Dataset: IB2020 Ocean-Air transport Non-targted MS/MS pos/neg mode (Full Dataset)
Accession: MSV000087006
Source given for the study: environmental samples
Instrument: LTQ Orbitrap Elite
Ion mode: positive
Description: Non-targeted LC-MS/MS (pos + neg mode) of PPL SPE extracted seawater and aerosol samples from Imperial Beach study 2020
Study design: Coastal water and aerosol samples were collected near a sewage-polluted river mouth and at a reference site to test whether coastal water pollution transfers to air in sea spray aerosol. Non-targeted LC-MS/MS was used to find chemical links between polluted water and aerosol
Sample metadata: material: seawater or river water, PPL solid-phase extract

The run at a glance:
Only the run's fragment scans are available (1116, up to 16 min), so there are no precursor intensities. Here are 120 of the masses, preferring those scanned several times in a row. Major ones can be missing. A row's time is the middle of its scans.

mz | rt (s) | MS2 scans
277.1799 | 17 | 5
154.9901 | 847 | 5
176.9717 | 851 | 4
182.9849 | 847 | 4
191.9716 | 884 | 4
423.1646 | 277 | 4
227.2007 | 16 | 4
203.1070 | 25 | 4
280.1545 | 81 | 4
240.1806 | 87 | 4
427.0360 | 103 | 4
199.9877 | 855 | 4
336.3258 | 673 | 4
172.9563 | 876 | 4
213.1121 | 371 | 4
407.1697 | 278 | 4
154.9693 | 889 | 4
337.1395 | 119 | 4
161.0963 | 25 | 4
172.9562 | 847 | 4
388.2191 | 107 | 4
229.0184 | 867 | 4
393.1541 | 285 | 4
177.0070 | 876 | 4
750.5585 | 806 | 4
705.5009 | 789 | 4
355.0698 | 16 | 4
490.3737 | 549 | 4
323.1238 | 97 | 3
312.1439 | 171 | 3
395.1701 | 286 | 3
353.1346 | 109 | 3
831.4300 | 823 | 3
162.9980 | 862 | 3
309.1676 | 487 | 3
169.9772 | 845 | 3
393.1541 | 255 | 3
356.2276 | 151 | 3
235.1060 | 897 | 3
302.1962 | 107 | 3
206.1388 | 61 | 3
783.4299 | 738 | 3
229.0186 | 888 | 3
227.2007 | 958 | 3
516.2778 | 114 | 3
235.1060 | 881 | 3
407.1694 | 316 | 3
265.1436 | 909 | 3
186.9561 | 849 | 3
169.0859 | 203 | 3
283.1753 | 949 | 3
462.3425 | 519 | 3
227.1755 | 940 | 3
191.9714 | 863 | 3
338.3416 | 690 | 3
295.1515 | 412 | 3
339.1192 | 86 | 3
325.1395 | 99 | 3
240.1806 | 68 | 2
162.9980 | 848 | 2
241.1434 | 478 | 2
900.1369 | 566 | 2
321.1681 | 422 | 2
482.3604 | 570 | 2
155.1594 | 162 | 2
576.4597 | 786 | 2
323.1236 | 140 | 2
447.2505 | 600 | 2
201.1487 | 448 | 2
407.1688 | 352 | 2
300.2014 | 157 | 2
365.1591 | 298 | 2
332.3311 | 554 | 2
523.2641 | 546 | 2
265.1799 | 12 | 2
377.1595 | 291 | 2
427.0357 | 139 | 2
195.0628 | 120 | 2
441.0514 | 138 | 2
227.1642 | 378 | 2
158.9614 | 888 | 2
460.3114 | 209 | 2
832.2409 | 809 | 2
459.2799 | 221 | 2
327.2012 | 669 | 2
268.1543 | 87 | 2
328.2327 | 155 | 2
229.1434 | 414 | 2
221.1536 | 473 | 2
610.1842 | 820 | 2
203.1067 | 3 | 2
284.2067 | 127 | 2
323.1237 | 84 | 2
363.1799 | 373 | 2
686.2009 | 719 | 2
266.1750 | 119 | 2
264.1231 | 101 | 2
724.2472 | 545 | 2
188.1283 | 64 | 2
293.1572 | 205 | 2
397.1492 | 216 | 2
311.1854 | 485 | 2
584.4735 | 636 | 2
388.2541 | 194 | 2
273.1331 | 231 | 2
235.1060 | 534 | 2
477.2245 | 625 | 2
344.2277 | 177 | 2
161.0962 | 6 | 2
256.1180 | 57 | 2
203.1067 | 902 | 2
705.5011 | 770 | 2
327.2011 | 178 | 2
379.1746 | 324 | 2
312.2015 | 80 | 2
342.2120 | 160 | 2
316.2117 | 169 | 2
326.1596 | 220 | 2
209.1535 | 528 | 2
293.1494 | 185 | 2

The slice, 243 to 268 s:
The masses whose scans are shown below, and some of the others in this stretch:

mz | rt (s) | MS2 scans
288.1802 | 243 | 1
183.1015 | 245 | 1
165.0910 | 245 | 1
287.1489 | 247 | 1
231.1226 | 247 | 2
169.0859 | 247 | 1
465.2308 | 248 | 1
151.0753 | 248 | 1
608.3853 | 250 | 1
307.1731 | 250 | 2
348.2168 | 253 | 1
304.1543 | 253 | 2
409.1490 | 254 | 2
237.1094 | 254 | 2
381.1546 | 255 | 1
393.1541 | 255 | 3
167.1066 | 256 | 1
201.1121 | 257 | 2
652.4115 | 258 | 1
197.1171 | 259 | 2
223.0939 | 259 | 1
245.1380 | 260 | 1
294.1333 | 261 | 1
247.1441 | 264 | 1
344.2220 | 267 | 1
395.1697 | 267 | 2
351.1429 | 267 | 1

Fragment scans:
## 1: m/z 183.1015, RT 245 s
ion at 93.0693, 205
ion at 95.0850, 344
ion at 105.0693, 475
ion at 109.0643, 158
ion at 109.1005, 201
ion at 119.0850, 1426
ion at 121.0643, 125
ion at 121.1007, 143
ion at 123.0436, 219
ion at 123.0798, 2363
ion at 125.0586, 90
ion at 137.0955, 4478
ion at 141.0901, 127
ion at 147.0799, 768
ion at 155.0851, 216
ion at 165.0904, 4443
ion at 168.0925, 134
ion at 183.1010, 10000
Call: Composition C10H15O3+; not identified further.
Peaks: 93.0693 = C7H9+ (loss of C3H6O3); 95.0850 = C7H11+ (loss of C3H4O3); 105.0693 = C8H9+ (loss of C2H6O3); 109.1005 = C8H13+ (loss of C2H2O3); 119.0850 = C9H11+ (loss of CH2O2 + H2O); 123.0436 = C7H7O2+ (loss of C3H8O); 123.0798 = C8H11O+ (loss of C2H4O2); 137.0955 = C9H13O+ (loss of CH2O2); 147.0799 = C10H11O+ (loss of 2 H2O); 165.0904 = C10H13O2+ (loss of H2O); 183.1010 = C10H15O3+ precursor

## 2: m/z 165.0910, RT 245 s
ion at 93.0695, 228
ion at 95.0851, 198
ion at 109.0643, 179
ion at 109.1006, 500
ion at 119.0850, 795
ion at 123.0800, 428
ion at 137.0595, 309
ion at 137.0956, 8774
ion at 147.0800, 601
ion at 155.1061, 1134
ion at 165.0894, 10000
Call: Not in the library, but it fragments like Safranal (CC1=C(C=O)C(C)(C)CC=C1) offset by +13.9793 = +O -H2. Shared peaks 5, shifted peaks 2. That gives C10H12O2 ([M+H]+). Likely change: CH2 oxidized to a carbonyl. The formula is firmer than the structure.
Peaks: 93.0695 = C7H9+ (loss of C3H4O2); 95.0851 = C7H11+ (loss of C3H2O2); 109.0643 = C7H9O+ (loss of C3H4O); 109.1006 = C8H13+ (loss of C2O2); 123.0800 = C8H11O+ (loss of C2H2O); 137.0595 = C8H9O2+ (loss of C2H4); 137.0956 = C9H13O+ (loss of CO); 147.0800 = C10H11O+ (loss of H2O); 165.0894 = C10H13O2+ precursor

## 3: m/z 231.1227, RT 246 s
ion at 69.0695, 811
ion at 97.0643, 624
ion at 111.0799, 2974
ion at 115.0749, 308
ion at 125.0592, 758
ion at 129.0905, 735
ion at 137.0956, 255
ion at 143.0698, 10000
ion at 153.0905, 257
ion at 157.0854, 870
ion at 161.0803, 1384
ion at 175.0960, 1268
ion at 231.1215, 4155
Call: Composition C11H19O5+; not identified further.
Peaks: 69.0695 = C5H9+; 97.0643 = C6H9O+; 111.0799 = C7H11O+; 125.0592 = C7H9O2+; 129.0905 = C7H13O2+; 143.0698 = C7H11O3+ (loss of C4H8O2); 157.0854 = C8H13O3+ (loss of C3H6O2); 161.0803 = C7H13O4+ (loss of C4H6O); 175.0960 = C8H15O4+ (loss of C3H4O); 231.1215 = C11H19O5+ precursor

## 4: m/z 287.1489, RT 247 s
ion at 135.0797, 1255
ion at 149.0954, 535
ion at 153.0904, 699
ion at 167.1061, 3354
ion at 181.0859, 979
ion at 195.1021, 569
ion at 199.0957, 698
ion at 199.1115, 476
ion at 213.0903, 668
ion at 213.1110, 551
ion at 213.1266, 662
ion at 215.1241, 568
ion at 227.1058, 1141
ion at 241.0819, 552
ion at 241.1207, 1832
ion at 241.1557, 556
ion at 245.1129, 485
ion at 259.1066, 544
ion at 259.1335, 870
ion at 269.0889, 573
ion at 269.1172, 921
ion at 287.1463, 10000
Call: Tentative composition C14H23O6+. This spectrum alone may not be enough to confirm it.

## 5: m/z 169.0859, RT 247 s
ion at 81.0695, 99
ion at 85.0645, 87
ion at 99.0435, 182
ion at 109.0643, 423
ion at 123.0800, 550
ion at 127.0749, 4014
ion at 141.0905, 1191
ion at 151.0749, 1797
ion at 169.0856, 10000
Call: C9H13O3+; most likely C9H12O3 as [M+H]+. No structure assigned.
Peaks: 99.0435 = C5H7O2+ (loss of C4H6O); 109.0643 = C7H9O+ (loss of C2H4O2); 123.0800 = C8H11O+ (loss of CH2O2); 127.0749 = C7H11O2+ (loss of C2H2O); 141.0905 = C8H13O2+ (loss of CO); 151.0749 = C9H11O2+ (loss of H2O); 169.0856 = C9H13O3+ precursor
Candidates for C9H12O3 [M+H]+, with the chance of each: 3-methyl-4,7-dioxooct-2-enal, CC(=O)CCC(=O)C(C)=CC=O: 0.06; 3-acetyl-4-methylhex-3-ene-2,5-dione, CC(=O)C(C)=C(C(C)=O)C(C)=O: 0.05; 4-acetylhept-3-ene-2,6-dione, CC(=O)C=C(CC(C)=O)C(C)=O: 0.04; CC(=O)C1=C(C)OC2OCCC12: 0.04; other: 0.81

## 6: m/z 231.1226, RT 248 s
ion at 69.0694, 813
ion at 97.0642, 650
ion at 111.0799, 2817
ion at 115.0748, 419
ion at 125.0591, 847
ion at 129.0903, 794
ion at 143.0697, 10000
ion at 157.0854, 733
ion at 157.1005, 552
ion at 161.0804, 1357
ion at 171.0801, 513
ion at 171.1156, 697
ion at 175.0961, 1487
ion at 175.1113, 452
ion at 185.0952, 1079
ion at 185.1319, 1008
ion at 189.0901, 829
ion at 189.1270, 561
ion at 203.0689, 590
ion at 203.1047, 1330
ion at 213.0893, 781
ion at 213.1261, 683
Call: Candidate ion formulas, none certain: C11H19O5+, score 0.51. If right, neutral C11H18O5, [M+H]+. If C11H19O5+: fragment formulas: 175.0961 C8H15O4+, 161.0804 C7H13O4+, 157.0854 C8H13O3+, 143.0697 C7H11O3+, 129.0903 C7H13O2+, 125.0591 C7H9O2+, 115.0748 C6H11O2+, 111.0799 C7H11O+, 97.0642 C6H9O+, 69.0694 C5H9+. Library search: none.

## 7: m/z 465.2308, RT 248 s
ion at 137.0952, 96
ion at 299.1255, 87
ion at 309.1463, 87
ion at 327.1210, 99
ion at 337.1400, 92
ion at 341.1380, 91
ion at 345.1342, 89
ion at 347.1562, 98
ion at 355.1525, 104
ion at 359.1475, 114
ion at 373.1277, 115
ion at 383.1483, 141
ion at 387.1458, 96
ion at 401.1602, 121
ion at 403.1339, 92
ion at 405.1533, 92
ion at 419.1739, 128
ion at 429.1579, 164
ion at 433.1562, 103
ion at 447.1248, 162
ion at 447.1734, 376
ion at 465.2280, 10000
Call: Composition C19H38NaO11+; not identified further. Another ion of the same compound would help confirm this.

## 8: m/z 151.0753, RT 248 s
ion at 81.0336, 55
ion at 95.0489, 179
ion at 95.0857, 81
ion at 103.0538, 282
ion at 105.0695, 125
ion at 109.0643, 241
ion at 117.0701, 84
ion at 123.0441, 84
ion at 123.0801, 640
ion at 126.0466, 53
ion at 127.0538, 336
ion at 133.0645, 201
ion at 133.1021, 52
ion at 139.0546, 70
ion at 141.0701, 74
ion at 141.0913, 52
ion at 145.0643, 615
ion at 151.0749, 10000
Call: Composition C9H11O2+; not identified further.
Peaks: 81.0336 = C5H5O+ (loss of C4H6O); 95.0489 = C6H7O+ (loss of C3H4O); 95.0857 = C7H11+ (loss of C2O2); 103.0538 = C8H7+ (loss of CH4O2); 105.0695 = C8H9+ (loss of CH2O2); 109.0643 = C7H9O+ (loss of C2H2O); 123.0441 = C7H7O2+ (loss of C2H4); 123.0801 = C8H11O+ (loss of CO); 133.0645 = C9H9O+ (loss of H2O); 151.0749 = C9H11O2+ precursor

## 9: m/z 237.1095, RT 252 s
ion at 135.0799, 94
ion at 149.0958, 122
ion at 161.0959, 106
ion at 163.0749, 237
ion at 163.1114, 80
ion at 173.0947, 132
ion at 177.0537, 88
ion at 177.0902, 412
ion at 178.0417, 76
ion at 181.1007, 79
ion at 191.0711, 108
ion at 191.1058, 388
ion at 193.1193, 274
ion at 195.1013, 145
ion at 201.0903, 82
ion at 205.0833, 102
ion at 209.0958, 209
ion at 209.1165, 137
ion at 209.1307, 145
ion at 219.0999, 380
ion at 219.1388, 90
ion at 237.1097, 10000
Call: Tentative composition C11H18NaO4+.

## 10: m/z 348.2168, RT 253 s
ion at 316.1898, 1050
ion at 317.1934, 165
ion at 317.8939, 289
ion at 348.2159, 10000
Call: Tentative composition C20H30NO4+.
Peaks: 316.1898 = C19H26NO3+ (loss of CH4O); 348.2159 = C20H30NO4+ precursor

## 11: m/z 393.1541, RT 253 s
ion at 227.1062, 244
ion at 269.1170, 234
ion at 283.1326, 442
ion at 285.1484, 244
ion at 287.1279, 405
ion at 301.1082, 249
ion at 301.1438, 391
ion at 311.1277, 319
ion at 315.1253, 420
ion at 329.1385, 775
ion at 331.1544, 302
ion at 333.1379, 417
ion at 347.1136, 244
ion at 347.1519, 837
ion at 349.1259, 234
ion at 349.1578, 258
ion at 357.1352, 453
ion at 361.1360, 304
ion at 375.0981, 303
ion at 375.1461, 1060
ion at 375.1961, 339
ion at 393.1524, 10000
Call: Composition C20H25O8+; not identified further. A better scan would help confirm this.

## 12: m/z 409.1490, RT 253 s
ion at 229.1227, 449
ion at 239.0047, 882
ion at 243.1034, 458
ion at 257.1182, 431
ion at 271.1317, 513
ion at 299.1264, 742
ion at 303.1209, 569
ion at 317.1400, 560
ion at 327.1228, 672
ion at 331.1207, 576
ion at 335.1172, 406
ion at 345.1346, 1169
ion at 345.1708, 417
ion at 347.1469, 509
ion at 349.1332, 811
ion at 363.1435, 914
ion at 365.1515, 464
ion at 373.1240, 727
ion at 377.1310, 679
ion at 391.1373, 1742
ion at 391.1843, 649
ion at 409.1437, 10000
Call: Mass differences fit H2O to 391.1373. No formula scored well. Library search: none.

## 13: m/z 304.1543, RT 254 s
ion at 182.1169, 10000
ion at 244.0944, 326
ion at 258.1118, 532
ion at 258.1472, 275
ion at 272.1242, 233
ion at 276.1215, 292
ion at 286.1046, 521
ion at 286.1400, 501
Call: Candidate ion formulas, none certain: C17H22NO4+, score 0.95. If right, neutral C17H21NO4, [M+H]+. If C17H22NO4+: peaks explained: 258.1118 C15H16NO3+, 182.1169 C10H16NO2+. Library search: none.

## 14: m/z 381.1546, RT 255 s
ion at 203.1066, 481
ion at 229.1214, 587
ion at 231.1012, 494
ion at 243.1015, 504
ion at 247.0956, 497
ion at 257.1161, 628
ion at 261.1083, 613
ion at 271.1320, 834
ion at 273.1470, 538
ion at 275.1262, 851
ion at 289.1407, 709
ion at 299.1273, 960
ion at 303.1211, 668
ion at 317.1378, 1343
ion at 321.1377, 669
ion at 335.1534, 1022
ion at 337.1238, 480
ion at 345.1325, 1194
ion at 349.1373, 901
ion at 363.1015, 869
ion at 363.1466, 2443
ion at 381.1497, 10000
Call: Mass differences fit 2 H2O to 345.1325, CH2O2 + H2O to 317.1378. No formula scored well. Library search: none.

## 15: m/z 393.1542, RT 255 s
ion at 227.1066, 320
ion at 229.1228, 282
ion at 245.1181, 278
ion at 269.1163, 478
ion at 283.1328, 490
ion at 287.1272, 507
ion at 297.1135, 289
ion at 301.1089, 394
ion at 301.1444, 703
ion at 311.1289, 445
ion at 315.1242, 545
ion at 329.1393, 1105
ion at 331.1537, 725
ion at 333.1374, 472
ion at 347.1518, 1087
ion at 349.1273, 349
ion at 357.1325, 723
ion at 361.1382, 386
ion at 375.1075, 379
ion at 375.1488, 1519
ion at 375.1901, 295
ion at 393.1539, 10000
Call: Composition C20H25O8+; not identified further. A better scan would help confirm this.

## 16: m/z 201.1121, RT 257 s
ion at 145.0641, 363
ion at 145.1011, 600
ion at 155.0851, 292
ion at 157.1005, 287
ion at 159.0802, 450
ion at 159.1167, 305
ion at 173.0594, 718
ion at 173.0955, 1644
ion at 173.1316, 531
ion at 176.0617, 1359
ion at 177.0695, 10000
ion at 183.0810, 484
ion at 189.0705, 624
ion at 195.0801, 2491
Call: Composition C10H17O4+; not identified further. Possibly formed in the source.

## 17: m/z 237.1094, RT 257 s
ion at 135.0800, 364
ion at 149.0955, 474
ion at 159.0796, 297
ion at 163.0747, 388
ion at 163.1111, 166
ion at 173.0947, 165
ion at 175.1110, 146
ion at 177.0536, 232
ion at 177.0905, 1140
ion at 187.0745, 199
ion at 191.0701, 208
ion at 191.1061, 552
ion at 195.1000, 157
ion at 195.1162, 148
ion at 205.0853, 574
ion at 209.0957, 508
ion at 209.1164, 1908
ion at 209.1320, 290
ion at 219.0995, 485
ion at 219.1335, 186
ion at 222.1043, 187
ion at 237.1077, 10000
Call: No formula scored well. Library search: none.

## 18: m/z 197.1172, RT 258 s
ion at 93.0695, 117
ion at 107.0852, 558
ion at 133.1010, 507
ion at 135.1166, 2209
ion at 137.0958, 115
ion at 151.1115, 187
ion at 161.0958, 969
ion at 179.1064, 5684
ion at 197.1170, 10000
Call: Neutral formula C11H16O3 ([M+H]+); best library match Loliolide, SMILES CC1(C)CC(O)CC2(C)OC(=O)C=C12.
Peaks: 93.0695 = C7H9+; 107.0852 = C8H11+ (loss of C3H6O3); 133.1010 = C10H13+ (loss of CH2O2 + H2O); 135.1166 = C10H15+ (loss of CH2O3); 137.0958 = C9H13O+ (loss of C2H4O2); 151.1115 = C10H15O+ (loss of CH2O2); 161.0958 = C11H13O+ (loss of 2 H2O); 179.1064 = C11H15O2+ (loss of H2O); 197.1170 = C11H17O3+ precursor

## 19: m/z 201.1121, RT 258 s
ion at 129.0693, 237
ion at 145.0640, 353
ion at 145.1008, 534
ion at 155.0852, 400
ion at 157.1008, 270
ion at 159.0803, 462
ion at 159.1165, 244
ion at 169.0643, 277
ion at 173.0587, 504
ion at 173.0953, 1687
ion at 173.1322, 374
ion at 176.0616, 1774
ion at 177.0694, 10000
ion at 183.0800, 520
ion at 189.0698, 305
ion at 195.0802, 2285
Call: Tentative composition C10H17O4+. Possibly formed in the source.

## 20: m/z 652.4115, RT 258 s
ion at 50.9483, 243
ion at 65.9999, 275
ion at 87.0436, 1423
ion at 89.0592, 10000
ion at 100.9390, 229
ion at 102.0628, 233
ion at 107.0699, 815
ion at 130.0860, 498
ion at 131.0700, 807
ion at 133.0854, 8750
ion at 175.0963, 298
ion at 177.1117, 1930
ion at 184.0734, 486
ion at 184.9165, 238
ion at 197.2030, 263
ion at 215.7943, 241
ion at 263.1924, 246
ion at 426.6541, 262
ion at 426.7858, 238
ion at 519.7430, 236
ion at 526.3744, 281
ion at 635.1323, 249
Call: [M+NH4]+ of C28H58O15, probably HO-PEG14-OH, OCCOCCOCCOCCOCCOCCOCCOCCOCCOCCOCCOCCOCCOCCO. Class: Organooxygen compounds.
Peaks: 87.0436 = C4H7O2+; 89.0592 = C4H9O2+; 107.0699 = C4H11O3+; 131.0700 = C6H11O3+; 133.0854 = C6H13O3+; 177.1117 = C8H17O4+
Candidates for C28H58O15 [M+NH4]+, with the chance of each: HO-PEG14-OH, OCCOCCOCCOCCOCCOCCOCCOCCOCCOCCOCCOCCOCCOCCO: 0.84; other: 0.16

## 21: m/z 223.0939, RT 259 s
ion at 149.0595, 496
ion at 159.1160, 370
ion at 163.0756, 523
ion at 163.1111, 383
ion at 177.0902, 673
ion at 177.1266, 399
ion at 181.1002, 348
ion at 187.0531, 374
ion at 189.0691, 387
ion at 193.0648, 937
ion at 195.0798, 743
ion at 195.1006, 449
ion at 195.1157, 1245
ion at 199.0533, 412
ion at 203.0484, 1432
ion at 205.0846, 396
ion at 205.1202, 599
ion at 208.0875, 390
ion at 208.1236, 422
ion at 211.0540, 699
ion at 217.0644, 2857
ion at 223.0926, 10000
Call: By mass alone: 163.1111 C11H15O+. No formula scored well. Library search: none.

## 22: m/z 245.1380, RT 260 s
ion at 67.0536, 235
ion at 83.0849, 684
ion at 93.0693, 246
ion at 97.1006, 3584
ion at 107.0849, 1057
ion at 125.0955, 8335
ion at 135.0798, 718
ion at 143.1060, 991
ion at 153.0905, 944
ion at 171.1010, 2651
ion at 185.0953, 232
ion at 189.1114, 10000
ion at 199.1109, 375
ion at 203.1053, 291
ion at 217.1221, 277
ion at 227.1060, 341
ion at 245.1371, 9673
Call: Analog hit: Diethyl 2-methyl-3-oxosuccinate | CCOC(=O)C(=O)C(C)C(=O)OCC | [M+H]+ | delta +42.0470 | +C3H6. (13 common, 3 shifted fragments) Likely C12H20O5, observed as [M+H]+. Treat the relationship as a lead only.
Peaks: 67.0536 = C5H7+; 83.0849 = C6H11+; 93.0693 = C7H9+; 97.1006 = C7H13+; 107.0849 = C8H11+; 125.0955 = C8H13O+; 135.0798 = C9H11O+; 153.0905 = C9H13O2+ (loss of C3H8O3); 171.1010 = C9H15O3+ (loss of C3H6O2); 189.1114 = C9H17O4+ (loss of C3H4O); 245.1371 = C12H21O5+ precursor

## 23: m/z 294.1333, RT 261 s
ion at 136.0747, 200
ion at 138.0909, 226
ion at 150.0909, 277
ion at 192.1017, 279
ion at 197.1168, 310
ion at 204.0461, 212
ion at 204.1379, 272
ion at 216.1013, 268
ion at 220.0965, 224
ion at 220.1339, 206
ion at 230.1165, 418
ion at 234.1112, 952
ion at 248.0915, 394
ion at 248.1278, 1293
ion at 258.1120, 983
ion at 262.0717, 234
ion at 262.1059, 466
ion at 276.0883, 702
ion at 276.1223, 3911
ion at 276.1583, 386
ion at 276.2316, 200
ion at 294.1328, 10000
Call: C15H20NO5+; most likely C15H19NO5 as [M+H]+. No structure assigned.
Peaks: 136.0747 = C8H10NO+; 138.0909 = C8H12NO+; 150.0909 = C9H12NO+; 192.1017 = C11H14NO2+; 197.1168 = C11H17O3+ (loss of C4H3NO2); 204.1379 = C13H18NO+ (loss of C2H2O4); 216.1013 = C13H14NO2+ (loss of C2H6O3); 220.0965 = C12H14NO3+ (loss of C3H6O2); 230.1165 = C14H16NO2+ (loss of CH2O2 + H2O); 234.1112 = C13H16NO3+ (loss of C2H4O2); 248.0915 = C13H14NO4+ (loss of C2H6O); 248.1278 = C14H18NO3+ (loss of CH2O2); 258.1120 = C15H16NO3+ (loss of 2 H2O); 262.1059 = C14H16NO4+ (loss of CH4O); 276.1223 = C15H18NO4+ (loss of H2O); 294.1328 = C15H20NO5+ precursor

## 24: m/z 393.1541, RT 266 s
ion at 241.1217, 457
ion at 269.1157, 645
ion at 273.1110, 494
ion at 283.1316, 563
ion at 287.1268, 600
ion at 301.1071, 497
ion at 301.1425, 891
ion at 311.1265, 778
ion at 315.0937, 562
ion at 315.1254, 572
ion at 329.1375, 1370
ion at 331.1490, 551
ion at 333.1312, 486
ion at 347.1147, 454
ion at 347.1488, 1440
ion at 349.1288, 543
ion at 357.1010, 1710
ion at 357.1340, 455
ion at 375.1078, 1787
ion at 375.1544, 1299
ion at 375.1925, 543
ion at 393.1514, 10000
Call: C20H25O8+; most likely C20H24O8 as [M+H]+. No structure assigned. A better scan would help confirm this.
Peaks: 241.1217 = C16H17O2+; 269.1157 = C17H17O3+; 273.1110 = C16H17O4+; 283.1316 = C18H19O3+; 287.1268 = C17H19O4+; 301.1425 = C18H21O4+ (loss of C2H4O4); 311.1265 = C19H19O4+; 329.1375 = C19H21O5+ (loss of CH2O2 + H2O); 333.1312 = C18H21O6+ (loss of C2H4O2); 393.1514 = C20H25O8+ precursor

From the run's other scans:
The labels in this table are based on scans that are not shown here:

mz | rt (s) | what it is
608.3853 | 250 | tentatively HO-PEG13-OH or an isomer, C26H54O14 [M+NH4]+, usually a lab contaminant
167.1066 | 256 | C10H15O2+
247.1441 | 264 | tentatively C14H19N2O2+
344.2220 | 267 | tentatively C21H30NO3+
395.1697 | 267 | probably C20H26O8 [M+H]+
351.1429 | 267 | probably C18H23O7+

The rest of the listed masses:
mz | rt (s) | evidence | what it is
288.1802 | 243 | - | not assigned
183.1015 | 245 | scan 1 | C10H15O3+
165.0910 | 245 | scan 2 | probably C10H12O2 [M+H]+
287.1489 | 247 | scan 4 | tentatively C14H23O6+
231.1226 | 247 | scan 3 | C11H19O5+
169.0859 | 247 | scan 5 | probably C9H12O3 [M+H]+
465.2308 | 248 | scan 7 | probably C19H38NaO11+
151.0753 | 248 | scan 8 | C9H11O2+
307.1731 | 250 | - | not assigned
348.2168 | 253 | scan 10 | tentatively C20H30NO4+
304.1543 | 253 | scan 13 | not assigned
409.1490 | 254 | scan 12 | not assigned
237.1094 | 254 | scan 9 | tentatively C11H18NaO4+
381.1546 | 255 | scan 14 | not assigned
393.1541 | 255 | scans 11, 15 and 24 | probably C20H24O8 [M+H]+
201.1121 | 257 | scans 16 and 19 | probably C10H17O4+
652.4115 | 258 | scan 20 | likely HO-PEG14-OH, C28H58O15 [M+NH4]+, usually a lab contaminant
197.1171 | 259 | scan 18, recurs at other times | putatively Loliolide, C11H16O3 [M+H]+ (perhaps background, or a peak's tail)
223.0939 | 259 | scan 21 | not assigned
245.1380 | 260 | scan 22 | probably C12H20O5 [M+H]+
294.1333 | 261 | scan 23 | probably C15H19NO5 [M+H]+